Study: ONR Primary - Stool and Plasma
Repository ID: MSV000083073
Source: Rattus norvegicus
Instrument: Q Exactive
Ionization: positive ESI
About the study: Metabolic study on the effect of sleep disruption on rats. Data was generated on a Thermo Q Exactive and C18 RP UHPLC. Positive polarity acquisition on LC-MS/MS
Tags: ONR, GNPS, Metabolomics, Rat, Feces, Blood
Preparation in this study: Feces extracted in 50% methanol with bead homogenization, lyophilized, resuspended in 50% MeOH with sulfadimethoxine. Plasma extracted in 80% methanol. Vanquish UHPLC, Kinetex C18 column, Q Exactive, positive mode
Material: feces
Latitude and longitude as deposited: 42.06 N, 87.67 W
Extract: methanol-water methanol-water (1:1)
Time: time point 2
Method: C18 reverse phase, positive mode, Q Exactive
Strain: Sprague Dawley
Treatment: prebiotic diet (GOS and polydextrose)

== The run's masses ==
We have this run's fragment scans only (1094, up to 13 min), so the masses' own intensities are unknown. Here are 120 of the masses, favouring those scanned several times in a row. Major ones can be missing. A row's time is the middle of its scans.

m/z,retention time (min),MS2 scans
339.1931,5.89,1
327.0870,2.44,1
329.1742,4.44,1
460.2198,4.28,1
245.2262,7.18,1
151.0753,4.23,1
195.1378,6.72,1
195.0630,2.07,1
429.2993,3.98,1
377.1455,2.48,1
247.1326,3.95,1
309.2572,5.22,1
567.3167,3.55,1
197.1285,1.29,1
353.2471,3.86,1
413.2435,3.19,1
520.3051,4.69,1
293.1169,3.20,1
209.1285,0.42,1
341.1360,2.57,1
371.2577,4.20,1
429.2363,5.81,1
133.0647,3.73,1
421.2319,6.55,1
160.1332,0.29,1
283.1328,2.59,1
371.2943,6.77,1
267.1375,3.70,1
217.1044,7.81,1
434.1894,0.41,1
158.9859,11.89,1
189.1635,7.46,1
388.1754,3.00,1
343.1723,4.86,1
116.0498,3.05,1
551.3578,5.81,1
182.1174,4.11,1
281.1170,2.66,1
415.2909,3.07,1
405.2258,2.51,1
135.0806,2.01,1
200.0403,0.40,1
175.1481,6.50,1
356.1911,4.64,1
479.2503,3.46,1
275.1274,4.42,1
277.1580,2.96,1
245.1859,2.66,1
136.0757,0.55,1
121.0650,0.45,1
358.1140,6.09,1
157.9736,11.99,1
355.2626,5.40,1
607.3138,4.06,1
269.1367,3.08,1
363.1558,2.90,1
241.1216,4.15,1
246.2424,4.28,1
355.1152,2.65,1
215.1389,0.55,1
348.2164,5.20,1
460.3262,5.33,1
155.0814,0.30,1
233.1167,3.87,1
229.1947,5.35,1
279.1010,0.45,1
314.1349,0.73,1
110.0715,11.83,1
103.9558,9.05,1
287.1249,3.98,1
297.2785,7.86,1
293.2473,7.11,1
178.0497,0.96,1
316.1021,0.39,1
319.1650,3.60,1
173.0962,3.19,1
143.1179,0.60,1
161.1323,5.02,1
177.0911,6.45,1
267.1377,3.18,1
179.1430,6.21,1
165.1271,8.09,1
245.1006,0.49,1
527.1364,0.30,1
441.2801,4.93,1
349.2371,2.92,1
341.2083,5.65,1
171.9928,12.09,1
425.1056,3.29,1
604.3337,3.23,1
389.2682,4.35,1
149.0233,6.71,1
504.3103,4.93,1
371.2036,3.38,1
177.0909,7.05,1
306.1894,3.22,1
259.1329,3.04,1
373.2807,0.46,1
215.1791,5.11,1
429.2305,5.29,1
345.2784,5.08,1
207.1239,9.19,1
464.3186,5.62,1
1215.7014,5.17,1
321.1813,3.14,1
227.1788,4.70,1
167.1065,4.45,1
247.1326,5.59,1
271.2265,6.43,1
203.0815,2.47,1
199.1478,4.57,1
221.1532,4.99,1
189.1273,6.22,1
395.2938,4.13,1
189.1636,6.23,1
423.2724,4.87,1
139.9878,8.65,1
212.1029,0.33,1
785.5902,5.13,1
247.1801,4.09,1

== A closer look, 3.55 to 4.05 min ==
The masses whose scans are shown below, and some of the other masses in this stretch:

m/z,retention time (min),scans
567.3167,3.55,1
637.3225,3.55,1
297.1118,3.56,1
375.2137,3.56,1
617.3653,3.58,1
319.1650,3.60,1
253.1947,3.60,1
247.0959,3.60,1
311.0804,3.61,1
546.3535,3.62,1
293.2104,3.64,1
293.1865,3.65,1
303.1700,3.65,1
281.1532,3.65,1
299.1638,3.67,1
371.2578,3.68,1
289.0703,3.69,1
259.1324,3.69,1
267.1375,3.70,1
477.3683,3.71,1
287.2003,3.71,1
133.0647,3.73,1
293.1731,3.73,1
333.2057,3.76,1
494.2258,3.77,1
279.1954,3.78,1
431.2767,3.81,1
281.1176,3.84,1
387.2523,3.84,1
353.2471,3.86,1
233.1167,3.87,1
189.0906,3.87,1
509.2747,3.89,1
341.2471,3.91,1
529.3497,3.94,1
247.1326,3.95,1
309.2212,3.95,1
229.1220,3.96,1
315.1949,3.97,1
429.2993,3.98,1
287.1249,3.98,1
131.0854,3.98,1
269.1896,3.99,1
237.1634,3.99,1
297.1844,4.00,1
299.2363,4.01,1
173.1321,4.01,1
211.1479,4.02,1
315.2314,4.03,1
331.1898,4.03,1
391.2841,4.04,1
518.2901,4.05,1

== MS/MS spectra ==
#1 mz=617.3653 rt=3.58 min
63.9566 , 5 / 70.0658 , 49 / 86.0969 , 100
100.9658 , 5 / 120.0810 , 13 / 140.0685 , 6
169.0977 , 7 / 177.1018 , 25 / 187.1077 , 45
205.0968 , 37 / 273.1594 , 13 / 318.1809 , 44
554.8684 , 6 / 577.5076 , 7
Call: Ion C31H49N6O7+, likely [M+H]+ of C31H48N6O7; structure open.
Annotated peaks: 70.0658: C4H8N+; 86.0969: C5H12N+; 120.0810: C8H10N+; 169.0977: C8H13N2O2+; 177.1018: C10H13N2O+; 187.1077: C8H15N2O3+; 205.0968: C11H13N2O2+; 273.1594: C16H21N2O2+; 318.1809: C17H24N3O3+

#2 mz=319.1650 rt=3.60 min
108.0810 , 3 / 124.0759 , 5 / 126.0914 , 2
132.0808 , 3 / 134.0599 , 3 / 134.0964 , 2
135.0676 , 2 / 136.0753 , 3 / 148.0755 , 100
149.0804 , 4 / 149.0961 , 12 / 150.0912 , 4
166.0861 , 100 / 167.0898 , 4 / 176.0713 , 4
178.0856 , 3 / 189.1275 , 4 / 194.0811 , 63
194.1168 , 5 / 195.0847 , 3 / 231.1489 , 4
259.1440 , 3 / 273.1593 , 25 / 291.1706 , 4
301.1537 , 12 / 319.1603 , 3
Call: Ion C17H23N2O4+, likely [M+H]+ of C17H22N2O4; structure open.
Annotated peaks: 124.0759: C7H10NO+; 148.0755: C9H10NO+; 149.0961: C10H13O+; 166.0861: C9H12NO2+; 176.0713: C10H10NO2+; 189.1275: C13H17O+; 194.0811: C10H12NO3+; 194.1168: C11H16NO2+; 273.1593: C16H21N2O2+; 291.1706: C16H23N2O3+; 301.1537: C17H21N2O3+

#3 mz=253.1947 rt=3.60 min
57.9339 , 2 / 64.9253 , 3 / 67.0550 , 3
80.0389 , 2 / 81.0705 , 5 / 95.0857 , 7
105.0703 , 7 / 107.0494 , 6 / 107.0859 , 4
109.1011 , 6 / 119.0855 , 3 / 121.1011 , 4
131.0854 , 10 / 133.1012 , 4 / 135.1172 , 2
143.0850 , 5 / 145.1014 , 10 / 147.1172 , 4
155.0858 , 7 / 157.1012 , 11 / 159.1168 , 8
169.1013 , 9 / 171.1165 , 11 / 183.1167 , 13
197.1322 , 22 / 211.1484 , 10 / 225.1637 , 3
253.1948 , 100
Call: Ion formula C19H25+; adduct and structure open.
Annotated peaks: 67.0550: C5H7+; 81.0705: C6H9+; 95.0857: C7H11+; 105.0703: C8H9+; 107.0859: C8H11+; 109.1011: C8H13+; 119.0855: C9H11+; 121.1011: C9H13+; 131.0854: C10H11+; 133.1012: C10H13+; 135.1172: C10H15+; 143.0850: C11H11+; 145.1014: C11H13+; 147.1172: C11H15+; 155.0858: C12H11+; 157.1012: C12H13+; 159.1168: C12H15+; 169.1013: C13H13+; 171.1165: C13H15+; 183.1167: C14H15+; 197.1322: C15H17+; 211.1484: C16H19+; 225.1637: C17H21+; 253.1948: C19H25+ (precursor)

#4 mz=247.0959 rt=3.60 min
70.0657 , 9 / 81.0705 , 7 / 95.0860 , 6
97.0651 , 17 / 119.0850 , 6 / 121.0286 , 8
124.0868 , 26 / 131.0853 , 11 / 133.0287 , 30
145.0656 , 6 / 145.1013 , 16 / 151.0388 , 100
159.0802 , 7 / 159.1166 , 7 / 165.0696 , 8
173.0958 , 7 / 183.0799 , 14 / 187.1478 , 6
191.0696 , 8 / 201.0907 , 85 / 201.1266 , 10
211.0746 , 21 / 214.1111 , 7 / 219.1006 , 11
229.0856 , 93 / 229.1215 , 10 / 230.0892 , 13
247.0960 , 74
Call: Ion formula C14H15O4+; adduct and structure open.
Annotated peaks: 81.0705: C6H9+; 95.0860: C7H11+; 97.0651: C6H9O+; 119.0850: C9H11+; 121.0286: C7H5O2+; 131.0853: C10H11+; 133.0287: C8H5O2+; 145.0656: C10H9O+; 145.1013: C11H13+; 151.0388: C8H7O3+; 159.0802: C11H11O+; 159.1166: C12H15+; 165.0696: C13H9+; 173.0958: C12H13O+; 183.0799: C13H11O+; 191.0696: C11H11O3+; 201.0907: C13H13O2+; 211.0746: C14H11O2+; 229.0856: C14H13O3+; 247.0960: C14H15O4+ (precursor)

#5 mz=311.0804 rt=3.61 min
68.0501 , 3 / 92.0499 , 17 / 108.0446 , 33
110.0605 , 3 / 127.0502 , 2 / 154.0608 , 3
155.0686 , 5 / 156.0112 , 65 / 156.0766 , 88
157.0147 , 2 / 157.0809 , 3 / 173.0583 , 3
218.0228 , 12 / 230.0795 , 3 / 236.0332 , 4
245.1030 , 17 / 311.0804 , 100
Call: [M+H]+ of Sulfadimethoxine (C12H14N4O4S); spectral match. COc1cc(NS(=O)(=O)c2ccc(N)cc2)nc(OC)n1 The isomer Sulfadoxine (COc1ncnc(NS(=O)(=O)c2ccc(N)cc2)c1OC) fits about as well.
Annotated peaks: 92.0499: C6H6N+; 108.0446: C6H6NO+; 110.0605: C6H8NO+; 127.0502: C5H7N2O2+; 154.0608: C6H8N3O2+; 156.0112: C6H6NO2S+; 156.0766: C6H10N3O2+; 218.0228: C6H8N3O4S+; 245.1030: C12H13N4O2+; 311.0804: C12H15N4O4S+ (precursor)

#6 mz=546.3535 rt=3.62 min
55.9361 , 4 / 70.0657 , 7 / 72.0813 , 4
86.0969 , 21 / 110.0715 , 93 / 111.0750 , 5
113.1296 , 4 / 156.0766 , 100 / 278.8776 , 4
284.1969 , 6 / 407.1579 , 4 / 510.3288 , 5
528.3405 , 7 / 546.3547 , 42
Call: Ion C30H48N3O6+, likely [M+H]+ of C30H47N3O6; structure open.
Annotated peaks: 70.0657: C4H8N+; 86.0969: C5H12N+; 110.0715: C5H8N3+; 156.0766: C6H10N3O2+; 284.1969: C14H26N3O3+; 546.3547: C30H48N3O6+ (precursor)
Candidates for C30H47N3O6 [M+H]+, with the chance of each: His-CA, CC(CCC(=O)NC(Cc1cnc[nH]1)C(=O)O)C1CCC2C3C(O)CC4CC(O)CCC4(C)C3CC(O)C12C 0.14; His-bMCA, CC(CCC(=O)NC(Cc1cnc[nH]1)C(=O)O)C1CCC2C3C(O)C(O)C4CC(O)CCC4(C)C3CCC12C (in silico) 0.08; not listed 0.78

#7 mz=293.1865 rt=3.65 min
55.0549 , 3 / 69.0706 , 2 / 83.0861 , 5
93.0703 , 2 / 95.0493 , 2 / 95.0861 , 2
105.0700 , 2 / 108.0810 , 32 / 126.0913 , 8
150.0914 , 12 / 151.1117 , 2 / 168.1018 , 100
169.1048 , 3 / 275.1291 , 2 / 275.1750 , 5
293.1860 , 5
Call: Ion formula C16H25N2O3+; adduct and structure open.
Annotated peaks: 83.0861: C6H11+; 108.0810: C7H10N+; 126.0913: C7H12NO+; 150.0914: C9H12NO+; 168.1018: C9H14NO2+; 275.1750: C16H23N2O2+; 293.1860: C16H25N2O3+ (precursor)

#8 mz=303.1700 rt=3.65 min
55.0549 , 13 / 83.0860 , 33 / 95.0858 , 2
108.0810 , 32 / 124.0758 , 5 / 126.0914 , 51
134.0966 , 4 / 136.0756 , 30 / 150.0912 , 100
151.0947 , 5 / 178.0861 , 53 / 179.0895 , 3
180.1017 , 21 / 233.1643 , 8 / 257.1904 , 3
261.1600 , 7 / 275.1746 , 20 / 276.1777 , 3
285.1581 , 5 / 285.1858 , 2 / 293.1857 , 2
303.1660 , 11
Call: Ion formula C17H23N2O3+; adduct and structure open.
Annotated peaks: 55.0549: C4H7+; 83.0860: C6H11+; 108.0810: C7H10N+; 124.0758: C7H10NO+; 126.0914: C7H12NO+; 134.0966: C9H12N+; 136.0756: C8H10NO+; 150.0912: C9H12NO+; 178.0861: C10H12NO2+; 180.1017: C10H14NO2+; 233.1643: C14H21N2O+; 261.1600: C15H21N2O2+; 275.1746: C16H23N2O2+

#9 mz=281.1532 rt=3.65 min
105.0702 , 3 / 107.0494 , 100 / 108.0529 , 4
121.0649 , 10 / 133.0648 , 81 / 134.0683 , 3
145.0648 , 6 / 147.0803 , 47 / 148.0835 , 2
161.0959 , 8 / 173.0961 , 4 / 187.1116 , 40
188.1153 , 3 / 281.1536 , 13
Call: Ion formula C19H21O2+; adduct and structure open.
Annotated peaks: 107.0494: C7H7O+; 121.0649: C8H9O+; 133.0648: C9H9O+; 145.0648: C10H9O+; 147.0803: C10H11O+; 161.0959: C11H13O+; 187.1116: C13H15O+; 281.1536: C19H21O2+ (precursor)

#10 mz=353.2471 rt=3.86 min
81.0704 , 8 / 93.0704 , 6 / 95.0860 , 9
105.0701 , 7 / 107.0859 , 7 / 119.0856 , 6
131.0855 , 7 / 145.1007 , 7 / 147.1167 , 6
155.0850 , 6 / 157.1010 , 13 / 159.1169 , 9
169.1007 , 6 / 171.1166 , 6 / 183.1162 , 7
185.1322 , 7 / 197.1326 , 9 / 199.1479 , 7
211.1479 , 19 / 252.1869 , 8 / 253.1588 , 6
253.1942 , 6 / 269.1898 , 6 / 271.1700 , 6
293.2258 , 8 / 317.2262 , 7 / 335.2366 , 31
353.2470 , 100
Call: Ion formula C24H33O2+; adduct and structure open. Likely class: Steroids and steroid derivatives.
Annotated peaks: 81.0704: C6H9+; 93.0704: C7H9+; 95.0860: C7H11+; 105.0701: C8H9+; 107.0859: C8H11+; 119.0856: C9H11+; 131.0855: C10H11+; 145.1007: C11H13+; 147.1167: C11H15+; 155.0850: C12H11+; 157.1010: C12H13+; 159.1169: C12H15+; 169.1007: C13H13+; 171.1166: C13H15+; 183.1162: C14H15+; 185.1322: C14H17+; 197.1326: C15H17+; 199.1479: C15H19+; 211.1479: C16H19+; 252.1869: C19H24+•; 253.1588: C18H21O+; 253.1942: C19H25+; 269.1898: C19H25O+; 271.1700: C18H23O2+; 293.2258: C22H29+; 317.2262: C24H29+; 335.2366: C24H31O+; 353.2470: C24H33O2+ (precursor)

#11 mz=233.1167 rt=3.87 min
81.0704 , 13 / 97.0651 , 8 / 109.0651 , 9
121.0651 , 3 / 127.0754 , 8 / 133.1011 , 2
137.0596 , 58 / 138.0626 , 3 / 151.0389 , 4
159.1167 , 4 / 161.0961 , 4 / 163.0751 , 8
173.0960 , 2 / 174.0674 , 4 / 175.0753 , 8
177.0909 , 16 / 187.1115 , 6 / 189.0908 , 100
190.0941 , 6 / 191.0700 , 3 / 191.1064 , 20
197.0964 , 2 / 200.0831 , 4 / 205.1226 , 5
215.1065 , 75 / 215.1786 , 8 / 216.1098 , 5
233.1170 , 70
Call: Ion formula C14H17O3+; adduct and structure open.
Annotated peaks: 81.0704: C6H9+; 97.0651: C6H9O+; 109.0651: C7H9O+; 127.0754: C7H11O2+; 137.0596: C8H9O2+; 159.1167: C12H15+; 163.0751: C10H11O2+; 175.0753: C11H11O2+; 177.0909: C11H13O2+; 187.1115: C13H15O+; 189.0908: C12H13O2+; 191.1064: C12H15O2+; 205.1226: C13H17O2+; 215.1065: C14H15O2+; 233.1170: C14H17O3+ (precursor)

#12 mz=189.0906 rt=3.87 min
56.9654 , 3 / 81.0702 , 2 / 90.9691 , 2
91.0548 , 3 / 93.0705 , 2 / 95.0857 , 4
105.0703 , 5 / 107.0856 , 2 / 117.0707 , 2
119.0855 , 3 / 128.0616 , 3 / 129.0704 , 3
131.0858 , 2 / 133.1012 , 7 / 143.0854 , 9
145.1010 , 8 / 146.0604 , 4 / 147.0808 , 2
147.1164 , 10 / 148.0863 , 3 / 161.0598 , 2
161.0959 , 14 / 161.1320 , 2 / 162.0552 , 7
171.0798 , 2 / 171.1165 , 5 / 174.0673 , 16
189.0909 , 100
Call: Ion formula C12H13O2+; adduct and structure open.
Annotated peaks: 81.0702: C6H9+; 91.0548: C7H7+; 93.0705: C7H9+; 105.0703: C8H9+; 107.0856: C8H11+; 117.0707: C9H9+; 119.0855: C9H11+; 128.0616: C10H8+•; 129.0704: C10H9+; 131.0858: C10H11+; 133.1012: C10H13+; 143.0854: C11H11+; 145.1010: C11H13+; 147.0808: C10H11O+; 161.0598: C10H9O2+; 161.0959: C11H13O+; 171.0798: C12H11O+; 174.0673: C11H10O2+•; 189.0909: C12H13O2+ (precursor)

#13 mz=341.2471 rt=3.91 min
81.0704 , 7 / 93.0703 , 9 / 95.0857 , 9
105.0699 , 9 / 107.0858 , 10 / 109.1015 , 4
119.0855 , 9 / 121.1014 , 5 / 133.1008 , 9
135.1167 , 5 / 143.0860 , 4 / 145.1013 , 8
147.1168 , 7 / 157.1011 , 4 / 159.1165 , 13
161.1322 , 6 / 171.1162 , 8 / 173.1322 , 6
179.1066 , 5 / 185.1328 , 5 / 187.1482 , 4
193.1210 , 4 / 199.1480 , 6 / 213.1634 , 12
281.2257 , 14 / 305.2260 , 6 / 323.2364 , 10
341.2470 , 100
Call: Ion formula C23H33O2+; adduct and structure open.
Annotated peaks: 81.0704: C6H9+; 93.0703: C7H9+; 95.0857: C7H11+; 105.0699: C8H9+; 107.0858: C8H11+; 109.1015: C8H13+; 119.0855: C9H11+; 121.1014: C9H13+; 133.1008: C10H13+; 135.1167: C10H15+; 143.0860: C11H11+; 145.1013: C11H13+; 147.1168: C11H15+; 157.1011: C12H13+; 159.1165: C12H15+; 161.1322: C12H17+; 171.1162: C13H15+; 173.1322: C13H17+; 179.1066: C11H15O2+; 185.1328: C14H17+; 187.1482: C14H19+; 199.1480: C15H19+; 213.1634: C16H21+; 281.2257: C21H29+; 305.2260: C23H29+; 323.2364: C23H31O+; 341.2470: C23H33O2+ (precursor)

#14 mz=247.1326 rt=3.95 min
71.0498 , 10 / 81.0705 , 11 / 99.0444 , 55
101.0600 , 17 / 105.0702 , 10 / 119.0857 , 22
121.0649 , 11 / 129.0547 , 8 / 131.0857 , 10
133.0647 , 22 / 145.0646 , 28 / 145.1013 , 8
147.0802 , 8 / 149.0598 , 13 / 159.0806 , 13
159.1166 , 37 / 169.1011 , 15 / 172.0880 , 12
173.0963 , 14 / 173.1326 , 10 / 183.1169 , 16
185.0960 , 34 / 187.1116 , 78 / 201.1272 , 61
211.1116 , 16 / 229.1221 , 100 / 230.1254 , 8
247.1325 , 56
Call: Ion formula C15H19O3+; adduct and structure open.
Annotated peaks: 71.0498: C4H7O+; 81.0705: C6H9+; 99.0444: C5H7O2+; 101.0600: C5H9O2+; 105.0702: C8H9+; 119.0857: C9H11+; 121.0649: C8H9O+; 129.0547: C6H9O3+; 131.0857: C10H11+; 133.0647: C9H9O+; 145.0646: C10H9O+; 145.1013: C11H13+; 147.0802: C10H11O+; 149.0598: C9H9O2+; 159.0806: C11H11O+; 159.1166: C12H15+; 169.1011: C13H13+; 172.0880: C12H12O+•; 173.0963: C12H13O+; 173.1326: C13H17+; 183.1169: C14H15+; 185.0960: C13H13O+; 187.1116: C13H15O+; 201.1272: C14H17O+; 211.1116: C15H15O+; 229.1221: C15H17O2+; 247.1325: C15H19O3+ (precursor)

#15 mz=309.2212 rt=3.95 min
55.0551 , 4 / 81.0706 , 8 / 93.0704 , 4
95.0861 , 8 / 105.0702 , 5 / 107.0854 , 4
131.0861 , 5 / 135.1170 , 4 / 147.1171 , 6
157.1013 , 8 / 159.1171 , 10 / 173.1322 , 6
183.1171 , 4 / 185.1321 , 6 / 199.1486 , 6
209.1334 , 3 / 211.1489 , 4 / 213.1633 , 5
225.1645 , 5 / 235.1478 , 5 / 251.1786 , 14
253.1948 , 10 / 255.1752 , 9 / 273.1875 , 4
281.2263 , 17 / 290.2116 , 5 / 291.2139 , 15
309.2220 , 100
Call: Ion formula C22H29O+; adduct and structure open.
Annotated peaks: 55.0551: C4H7+; 81.0706: C6H9+; 93.0704: C7H9+; 95.0861: C7H11+; 105.0702: C8H9+; 107.0854: C8H11+; 131.0861: C10H11+; 135.1170: C10H15+; 147.1171: C11H15+; 157.1013: C12H13+; 159.1171: C12H15+; 173.1322: C13H17+; 183.1171: C14H15+; 185.1321: C14H17+; 199.1486: C15H19+; 209.1334: C16H17+; 211.1489: C16H19+; 213.1633: C16H21+; 225.1645: C17H21+; 235.1478: C18H19+; 251.1786: C19H23+; 253.1948: C19H25+; 255.1752: C18H23O+; 281.2263: C21H29+; 309.2220: C22H29O+ (precursor)

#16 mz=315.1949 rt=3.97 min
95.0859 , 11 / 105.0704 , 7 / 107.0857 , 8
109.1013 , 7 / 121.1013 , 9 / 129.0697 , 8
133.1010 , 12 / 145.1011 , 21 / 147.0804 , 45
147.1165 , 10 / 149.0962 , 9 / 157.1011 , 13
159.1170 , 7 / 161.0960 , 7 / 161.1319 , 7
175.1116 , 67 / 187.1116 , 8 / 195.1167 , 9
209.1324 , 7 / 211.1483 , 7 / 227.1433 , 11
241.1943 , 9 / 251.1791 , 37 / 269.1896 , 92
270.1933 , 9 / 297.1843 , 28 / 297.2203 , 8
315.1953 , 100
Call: Ion formula C20H27O3+; adduct and structure open.
Annotated peaks: 95.0859: C7H11+; 105.0704: C8H9+; 107.0857: C8H11+; 109.1013: C8H13+; 121.1013: C9H13+; 129.0697: C10H9+; 133.1010: C10H13+; 145.1011: C11H13+; 147.0804: C10H11O+; 147.1165: C11H15+; 149.0962: C10H13O+; 157.1011: C12H13+; 159.1170: C12H15+; 161.0960: C11H13O+; 161.1319: C12H17+; 175.1116: C12H15O+; 187.1116: C13H15O+; 195.1167: C15H15+; 209.1324: C16H17+; 211.1483: C16H19+; 227.1433: C16H19O+; 241.1943: C18H25+; 251.1791: C19H23+; 269.1896: C19H25O+; 297.1843: C20H25O2+; 315.1953: C20H27O3+ (precursor)

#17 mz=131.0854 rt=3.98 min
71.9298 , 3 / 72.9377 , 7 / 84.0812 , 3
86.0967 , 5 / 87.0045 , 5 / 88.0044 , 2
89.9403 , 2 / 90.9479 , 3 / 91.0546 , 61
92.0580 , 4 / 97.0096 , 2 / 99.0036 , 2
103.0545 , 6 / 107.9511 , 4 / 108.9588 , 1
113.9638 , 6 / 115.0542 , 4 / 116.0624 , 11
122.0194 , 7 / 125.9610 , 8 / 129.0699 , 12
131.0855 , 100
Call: Ion formula C10H11+; adduct and structure open.
Annotated peaks: 91.0546: C7H7+; 103.0545: C8H7+; 115.0542: C9H7+; 116.0624: C9H8+•; 131.0855: C10H11+ (precursor)

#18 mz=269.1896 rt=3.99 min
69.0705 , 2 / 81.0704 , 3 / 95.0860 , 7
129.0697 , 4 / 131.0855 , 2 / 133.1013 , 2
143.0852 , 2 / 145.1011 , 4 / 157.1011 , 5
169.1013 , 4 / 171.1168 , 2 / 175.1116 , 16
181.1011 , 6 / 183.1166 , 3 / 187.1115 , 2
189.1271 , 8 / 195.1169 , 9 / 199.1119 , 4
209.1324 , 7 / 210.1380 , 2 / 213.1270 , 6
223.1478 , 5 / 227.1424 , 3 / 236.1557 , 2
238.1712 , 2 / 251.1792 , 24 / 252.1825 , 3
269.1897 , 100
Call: Ion formula C19H25O+; adduct and structure open.
Annotated peaks: 69.0705: C5H9+; 81.0704: C6H9+; 95.0860: C7H11+; 129.0697: C10H9+; 131.0855: C10H11+; 133.1013: C10H13+; 143.0852: C11H11+; 145.1011: C11H13+; 157.1011: C12H13+; 169.1013: C13H13+; 171.1168: C13H15+; 175.1116: C12H15O+; 181.1011: C14H13+; 183.1166: C14H15+; 187.1115: C13H15O+; 189.1271: C13H17O+; 195.1169: C15H15+; 199.1119: C14H15O+; 209.1324: C16H17+; 213.1270: C15H17O+; 223.1478: C17H19+; 227.1424: C16H19O+; 251.1792: C19H23+; 269.1897: C19H25O+ (precursor)

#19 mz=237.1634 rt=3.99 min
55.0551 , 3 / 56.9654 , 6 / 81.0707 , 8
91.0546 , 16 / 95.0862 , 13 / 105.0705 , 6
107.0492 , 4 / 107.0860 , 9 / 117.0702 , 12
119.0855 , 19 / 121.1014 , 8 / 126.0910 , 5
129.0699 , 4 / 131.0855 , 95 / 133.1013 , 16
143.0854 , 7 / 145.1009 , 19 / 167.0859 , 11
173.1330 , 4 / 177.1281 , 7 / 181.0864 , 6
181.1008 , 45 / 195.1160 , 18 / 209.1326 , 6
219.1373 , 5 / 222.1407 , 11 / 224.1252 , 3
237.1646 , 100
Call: Ion formula C18H21+; adduct and structure open.
Annotated peaks: 81.0707: C6H9+; 91.0546: C7H7+; 95.0862: C7H11+; 105.0705: C8H9+; 107.0860: C8H11+; 117.0702: C9H9+; 119.0855: C9H11+; 121.1014: C9H13+; 129.0699: C10H9+; 131.0855: C10H11+; 133.1013: C10H13+; 143.0854: C11H11+; 145.1009: C11H13+; 167.0859: C13H11+; 173.1330: C13H17+; 181.1008: C14H13+; 209.1326: C16H17+; 222.1407: C17H18+•; 237.1646: C18H21+ (precursor)

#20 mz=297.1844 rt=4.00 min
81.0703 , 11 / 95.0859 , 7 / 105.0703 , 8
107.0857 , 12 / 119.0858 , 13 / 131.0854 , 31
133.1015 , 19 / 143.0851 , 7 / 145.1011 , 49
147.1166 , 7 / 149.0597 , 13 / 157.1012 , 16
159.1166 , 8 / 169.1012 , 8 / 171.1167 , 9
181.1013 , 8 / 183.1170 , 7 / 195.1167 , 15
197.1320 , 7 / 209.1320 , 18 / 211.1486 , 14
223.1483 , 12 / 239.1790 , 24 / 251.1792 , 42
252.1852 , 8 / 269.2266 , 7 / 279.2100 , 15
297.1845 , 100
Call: Ion formula C20H25O2+; adduct and structure open. Likely class: Prenol lipids.
Annotated peaks: 81.0703: C6H9+; 95.0859: C7H11+; 105.0703: C8H9+; 107.0857: C8H11+; 119.0858: C9H11+; 131.0854: C10H11+; 133.1015: C10H13+; 143.0851: C11H11+; 145.1011: C11H13+; 147.1166: C11H15+; 149.0597: C9H9O2+; 157.1012: C12H13+; 159.1166: C12H15+; 169.1012: C13H13+; 171.1167: C13H15+; 181.1013: C14H13+; 183.1170: C14H15+; 195.1167: C15H15+; 197.1320: C15H17+; 209.1320: C16H17+; 211.1486: C16H19+; 223.1483: C17H19+; 239.1790: C18H23+; 251.1792: C19H23+; 297.1845: C20H25O2+ (precursor)

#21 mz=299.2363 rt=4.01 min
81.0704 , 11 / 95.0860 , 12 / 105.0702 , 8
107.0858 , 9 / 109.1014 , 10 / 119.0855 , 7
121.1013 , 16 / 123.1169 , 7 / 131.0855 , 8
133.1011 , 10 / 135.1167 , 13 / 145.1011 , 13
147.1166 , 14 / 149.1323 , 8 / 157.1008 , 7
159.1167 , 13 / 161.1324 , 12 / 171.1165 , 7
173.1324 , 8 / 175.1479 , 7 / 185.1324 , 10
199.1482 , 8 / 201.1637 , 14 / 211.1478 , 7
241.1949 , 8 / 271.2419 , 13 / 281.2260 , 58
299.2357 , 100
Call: pregnenolone, C21H32O2, [M+H-H2O]+, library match (level 2). SMILES CC(=O)C1CCC2C3CC=C4CC(O)CCC4(C)C3CCC12C Regioisomers cannot be ruled out by MS2.
Annotated peaks: 81.0704: C6H9+; 95.0860: C7H11+; 105.0702: C8H9+; 107.0858: C8H11+; 109.1014: C8H13+; 119.0855: C9H11+; 121.1013: C9H13+; 123.1169: C9H15+; 131.0855: C10H11+; 133.1011: C10H13+; 135.1167: C10H15+; 145.1011: C11H13+; 147.1166: C11H15+; 149.1323: C11H17+; 157.1008: C12H13+; 159.1167: C12H15+; 161.1324: C12H17+; 171.1165: C13H15+; 173.1324: C13H17+; 175.1479: C13H19+; 185.1324: C14H17+; 199.1482: C15H19+; 201.1637: C15H21+; 211.1478: C16H19+; 241.1949: C18H25+; 281.2260: C21H29+; 299.2357: C21H31O+ (precursor)

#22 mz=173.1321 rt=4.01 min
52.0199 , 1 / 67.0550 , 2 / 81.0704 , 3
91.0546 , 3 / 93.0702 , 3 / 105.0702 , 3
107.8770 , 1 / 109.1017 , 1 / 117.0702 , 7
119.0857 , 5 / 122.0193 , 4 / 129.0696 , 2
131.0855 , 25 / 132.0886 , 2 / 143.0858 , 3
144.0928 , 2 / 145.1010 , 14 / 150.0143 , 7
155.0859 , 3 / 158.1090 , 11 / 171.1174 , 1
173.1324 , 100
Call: Ion formula C13H17+; adduct and structure open.
Annotated peaks: 67.0550: C5H7+; 81.0704: C6H9+; 91.0546: C7H7+; 93.0702: C7H9+; 105.0702: C8H9+; 109.1017: C8H13+; 117.0702: C9H9+; 119.0857: C9H11+; 129.0696: C10H9+; 131.0855: C10H11+; 143.0858: C11H11+; 145.1010: C11H13+; 158.1090: C12H14+•; 173.1324: C13H17+ (precursor)
Candidates, with the chance of each: 4,6,7-trimethyl-1,2,3,4-tetrahydronaphthalen-1-ol, Cc1cc2c(cc1C)C(O)CCC2C as [M+H-H2O]+ 0.10; 2,2,4,7-tetramethyl-1,3-dihydroinden-1-ol, Cc1ccc(C)c2c1CC(C)(C)C2O as [M+H-H2O]+ 0.04; 1,1,6-Trimethyl-1,2-dihydronaphthalene, Cc1ccc2c(c1)C=CCC2(C)C as [M+H]+ 0.03; not listed 0.83

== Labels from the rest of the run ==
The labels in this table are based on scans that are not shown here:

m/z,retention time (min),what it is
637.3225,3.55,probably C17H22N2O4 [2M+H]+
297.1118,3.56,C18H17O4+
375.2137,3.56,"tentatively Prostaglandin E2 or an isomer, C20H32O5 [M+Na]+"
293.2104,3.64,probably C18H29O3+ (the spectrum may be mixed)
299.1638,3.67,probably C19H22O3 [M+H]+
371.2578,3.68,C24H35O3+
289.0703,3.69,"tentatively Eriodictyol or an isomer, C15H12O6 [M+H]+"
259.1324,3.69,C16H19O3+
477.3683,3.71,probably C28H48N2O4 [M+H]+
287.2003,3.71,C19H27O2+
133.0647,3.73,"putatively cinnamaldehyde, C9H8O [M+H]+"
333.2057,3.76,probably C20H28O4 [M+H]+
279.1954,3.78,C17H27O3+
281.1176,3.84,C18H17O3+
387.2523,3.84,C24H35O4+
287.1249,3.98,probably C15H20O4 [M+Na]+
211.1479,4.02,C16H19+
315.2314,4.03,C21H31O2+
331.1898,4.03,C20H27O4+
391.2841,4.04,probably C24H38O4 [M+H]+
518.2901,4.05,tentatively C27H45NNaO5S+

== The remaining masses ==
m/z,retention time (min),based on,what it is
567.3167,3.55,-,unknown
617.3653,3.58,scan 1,probably C31H48N6O7 [M+H]+
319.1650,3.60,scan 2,probably C17H22N2O4 [M+H]+
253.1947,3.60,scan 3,C19H25+
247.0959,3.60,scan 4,C14H15O4+
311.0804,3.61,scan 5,"putatively Sulfadimethoxine or an isomer, C12H14N4O4S [M+H]+, often an added standard"
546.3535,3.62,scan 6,probably C30H47N3O6 [M+H]+
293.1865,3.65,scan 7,C16H25N2O3+
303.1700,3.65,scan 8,C17H23N2O3+
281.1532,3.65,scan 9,C19H21O2+
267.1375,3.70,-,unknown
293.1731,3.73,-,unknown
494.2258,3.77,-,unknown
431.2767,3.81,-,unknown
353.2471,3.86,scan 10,C24H33O2+
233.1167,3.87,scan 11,C14H17O3+
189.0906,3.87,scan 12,C12H13O2+
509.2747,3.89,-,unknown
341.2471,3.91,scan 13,C23H33O2+
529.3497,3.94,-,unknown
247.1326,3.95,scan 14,C15H19O3+
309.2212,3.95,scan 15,C22H29O+
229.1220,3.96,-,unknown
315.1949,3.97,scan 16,C20H27O3+
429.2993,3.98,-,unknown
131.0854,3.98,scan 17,C10H11+
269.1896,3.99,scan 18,C19H25O+
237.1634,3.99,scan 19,C18H21+
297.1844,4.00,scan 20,C20H25O2+
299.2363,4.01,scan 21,"putatively pregnenolone, C21H32O2 [M+H-H2O]+"
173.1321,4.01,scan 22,C13H17+